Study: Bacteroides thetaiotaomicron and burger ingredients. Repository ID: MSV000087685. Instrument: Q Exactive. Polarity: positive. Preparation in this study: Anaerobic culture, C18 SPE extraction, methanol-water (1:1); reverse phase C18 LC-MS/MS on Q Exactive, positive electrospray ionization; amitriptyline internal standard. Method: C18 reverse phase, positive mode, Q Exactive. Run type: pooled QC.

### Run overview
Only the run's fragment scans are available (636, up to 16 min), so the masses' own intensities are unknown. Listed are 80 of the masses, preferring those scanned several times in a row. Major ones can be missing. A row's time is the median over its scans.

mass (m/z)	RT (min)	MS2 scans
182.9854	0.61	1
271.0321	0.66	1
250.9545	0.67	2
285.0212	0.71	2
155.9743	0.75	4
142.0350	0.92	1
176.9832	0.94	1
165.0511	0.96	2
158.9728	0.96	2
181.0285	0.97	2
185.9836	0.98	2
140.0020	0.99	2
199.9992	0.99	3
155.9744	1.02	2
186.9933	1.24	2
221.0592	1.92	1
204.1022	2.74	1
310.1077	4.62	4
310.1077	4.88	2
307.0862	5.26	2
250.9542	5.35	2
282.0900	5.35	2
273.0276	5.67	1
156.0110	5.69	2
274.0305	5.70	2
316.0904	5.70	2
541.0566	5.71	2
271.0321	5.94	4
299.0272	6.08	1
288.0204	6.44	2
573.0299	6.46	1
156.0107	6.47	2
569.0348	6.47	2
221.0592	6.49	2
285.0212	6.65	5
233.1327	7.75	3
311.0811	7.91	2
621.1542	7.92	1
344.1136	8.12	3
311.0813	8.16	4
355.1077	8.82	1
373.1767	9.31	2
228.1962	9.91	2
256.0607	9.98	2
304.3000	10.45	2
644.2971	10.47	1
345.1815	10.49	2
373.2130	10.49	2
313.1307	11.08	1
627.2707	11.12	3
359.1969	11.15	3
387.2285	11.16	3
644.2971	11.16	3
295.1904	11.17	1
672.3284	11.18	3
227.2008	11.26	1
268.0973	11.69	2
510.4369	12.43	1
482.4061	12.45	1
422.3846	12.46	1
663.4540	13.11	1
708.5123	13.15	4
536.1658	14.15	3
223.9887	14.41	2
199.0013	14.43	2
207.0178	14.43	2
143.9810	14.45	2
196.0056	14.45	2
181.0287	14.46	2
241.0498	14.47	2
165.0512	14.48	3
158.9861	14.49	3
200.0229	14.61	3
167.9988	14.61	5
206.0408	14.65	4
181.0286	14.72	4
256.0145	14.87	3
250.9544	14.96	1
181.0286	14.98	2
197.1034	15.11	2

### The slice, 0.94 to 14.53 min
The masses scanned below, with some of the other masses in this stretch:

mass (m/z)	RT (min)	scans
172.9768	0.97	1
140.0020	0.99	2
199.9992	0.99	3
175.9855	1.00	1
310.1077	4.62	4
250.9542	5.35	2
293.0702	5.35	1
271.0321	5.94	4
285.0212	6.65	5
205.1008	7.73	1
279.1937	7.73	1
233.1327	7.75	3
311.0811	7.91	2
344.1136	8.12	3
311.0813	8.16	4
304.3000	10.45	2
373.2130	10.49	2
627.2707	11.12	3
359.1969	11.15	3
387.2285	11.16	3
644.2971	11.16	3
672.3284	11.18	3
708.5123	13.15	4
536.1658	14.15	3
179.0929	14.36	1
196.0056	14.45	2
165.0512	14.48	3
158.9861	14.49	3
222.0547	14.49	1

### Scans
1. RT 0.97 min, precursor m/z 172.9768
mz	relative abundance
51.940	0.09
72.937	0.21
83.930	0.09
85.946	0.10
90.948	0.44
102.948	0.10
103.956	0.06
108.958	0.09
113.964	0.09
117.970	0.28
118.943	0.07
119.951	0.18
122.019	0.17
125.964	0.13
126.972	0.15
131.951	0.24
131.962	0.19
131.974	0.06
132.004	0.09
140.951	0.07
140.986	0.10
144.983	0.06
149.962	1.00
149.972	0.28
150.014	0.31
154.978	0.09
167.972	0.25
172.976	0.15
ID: Reads as inorganic or metal-containing ion.

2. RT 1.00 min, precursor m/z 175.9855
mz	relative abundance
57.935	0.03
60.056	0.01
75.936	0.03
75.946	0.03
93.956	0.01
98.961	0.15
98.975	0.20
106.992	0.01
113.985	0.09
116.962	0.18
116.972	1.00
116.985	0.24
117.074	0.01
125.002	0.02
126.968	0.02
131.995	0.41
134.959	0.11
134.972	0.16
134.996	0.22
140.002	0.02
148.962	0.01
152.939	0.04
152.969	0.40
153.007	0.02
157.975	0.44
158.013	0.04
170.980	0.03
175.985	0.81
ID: Reads as inorganic or metal-containing ion.

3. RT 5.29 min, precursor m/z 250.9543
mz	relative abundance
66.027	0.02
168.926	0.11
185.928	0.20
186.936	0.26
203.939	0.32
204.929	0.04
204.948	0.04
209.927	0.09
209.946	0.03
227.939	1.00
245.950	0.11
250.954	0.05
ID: Reads as inorganic or metal-containing ion.

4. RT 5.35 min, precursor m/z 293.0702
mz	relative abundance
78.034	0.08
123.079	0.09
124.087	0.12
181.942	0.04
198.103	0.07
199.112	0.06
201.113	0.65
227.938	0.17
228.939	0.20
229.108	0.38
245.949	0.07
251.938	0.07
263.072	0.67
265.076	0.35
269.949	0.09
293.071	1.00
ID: Precursor loses CO to 265.076. Ranked ion formulas (unconfirmed): C12H13N4O3S+ 0.19.

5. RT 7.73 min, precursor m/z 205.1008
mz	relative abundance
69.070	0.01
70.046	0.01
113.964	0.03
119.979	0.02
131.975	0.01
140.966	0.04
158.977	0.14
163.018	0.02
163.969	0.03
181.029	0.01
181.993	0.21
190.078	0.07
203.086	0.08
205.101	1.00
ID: Composition C16H13+; not identified further. May be an in-source fragment.

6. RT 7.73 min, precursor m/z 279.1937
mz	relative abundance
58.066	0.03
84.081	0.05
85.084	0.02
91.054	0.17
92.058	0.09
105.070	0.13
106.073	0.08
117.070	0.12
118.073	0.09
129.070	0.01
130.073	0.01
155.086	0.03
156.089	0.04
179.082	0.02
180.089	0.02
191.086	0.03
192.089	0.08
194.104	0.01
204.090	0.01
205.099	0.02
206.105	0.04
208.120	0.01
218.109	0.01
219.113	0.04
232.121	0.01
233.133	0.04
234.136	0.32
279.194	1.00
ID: Tentative composition C20H24N+. What was isolated is the M+1 isotope of that ion.

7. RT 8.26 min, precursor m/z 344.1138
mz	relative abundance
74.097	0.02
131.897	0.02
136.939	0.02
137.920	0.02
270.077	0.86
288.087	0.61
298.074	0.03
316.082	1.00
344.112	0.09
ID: Tentative composition C18H18NO6+.
Annotated peaks: 344.112 precursor; 316.082 C16H14NO6+ (C2H4 lost); 288.087 C15H14NO5+ (C3H4O lost); 270.077 C15H12NO4+ (C3H6O2 lost)

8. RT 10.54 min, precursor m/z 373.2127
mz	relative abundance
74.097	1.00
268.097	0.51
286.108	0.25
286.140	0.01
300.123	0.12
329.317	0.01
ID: Ranked ion formulas (unconfirmed): C21H29N2O4+ 0.59. Assuming C21H29N2O4+: assigned ions: 300.123 C17H18NO4+, 286.108 C16H16NO4+, 74.097 C4H12N+.

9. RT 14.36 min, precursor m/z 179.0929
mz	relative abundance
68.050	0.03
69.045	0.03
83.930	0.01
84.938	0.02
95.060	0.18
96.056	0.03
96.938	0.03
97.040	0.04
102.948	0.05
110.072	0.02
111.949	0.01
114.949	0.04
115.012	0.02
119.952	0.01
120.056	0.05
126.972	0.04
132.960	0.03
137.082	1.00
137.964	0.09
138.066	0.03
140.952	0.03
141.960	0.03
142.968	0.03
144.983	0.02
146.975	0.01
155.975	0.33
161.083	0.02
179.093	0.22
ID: Likely formula C8H10N4O ([M+H]+, ion C8H11N4O+). A better scan would help confirm this.
Annotated peaks: 179.093 precursor; 137.082 C6H9N4+ (C2H2O lost); 120.056 C6H6N3+ (C2H5NO lost); 95.060 C5H7N2+ (C3H4N2O lost)

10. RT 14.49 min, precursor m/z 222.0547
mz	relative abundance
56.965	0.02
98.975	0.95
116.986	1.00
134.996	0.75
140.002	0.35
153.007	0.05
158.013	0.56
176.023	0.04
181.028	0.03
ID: Reads as calcium adduct ion (CaC8H12N3O2+).

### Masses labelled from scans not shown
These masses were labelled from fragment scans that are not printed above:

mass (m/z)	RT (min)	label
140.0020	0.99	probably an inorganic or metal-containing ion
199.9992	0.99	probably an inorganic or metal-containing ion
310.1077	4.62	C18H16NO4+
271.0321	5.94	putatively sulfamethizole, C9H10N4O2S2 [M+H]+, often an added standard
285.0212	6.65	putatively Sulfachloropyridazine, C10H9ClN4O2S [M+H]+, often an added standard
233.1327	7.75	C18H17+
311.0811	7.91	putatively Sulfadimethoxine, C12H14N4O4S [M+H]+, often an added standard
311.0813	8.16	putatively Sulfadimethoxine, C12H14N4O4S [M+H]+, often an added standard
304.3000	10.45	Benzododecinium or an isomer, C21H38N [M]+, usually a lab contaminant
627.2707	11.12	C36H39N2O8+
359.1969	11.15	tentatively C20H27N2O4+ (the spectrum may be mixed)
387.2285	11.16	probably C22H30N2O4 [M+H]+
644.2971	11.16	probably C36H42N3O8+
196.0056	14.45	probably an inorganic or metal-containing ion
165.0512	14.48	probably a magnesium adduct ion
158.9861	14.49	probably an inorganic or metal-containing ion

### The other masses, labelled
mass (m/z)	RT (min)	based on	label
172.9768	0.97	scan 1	probably an inorganic or metal-containing ion
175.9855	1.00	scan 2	probably an inorganic or metal-containing ion
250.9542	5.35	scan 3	probably an inorganic or metal-containing ion
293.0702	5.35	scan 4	unlabelled
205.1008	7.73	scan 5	probably C16H13+
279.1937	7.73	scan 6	perhaps an isotope peak of C20H24N+
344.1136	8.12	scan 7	tentatively C18H18NO6+
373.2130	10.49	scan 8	unlabelled
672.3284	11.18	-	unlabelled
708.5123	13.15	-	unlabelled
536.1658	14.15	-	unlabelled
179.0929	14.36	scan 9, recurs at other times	probably C8H10N4O [M+H]+ (perhaps background, or a peak's tail)
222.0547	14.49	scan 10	probably a calcium adduct ion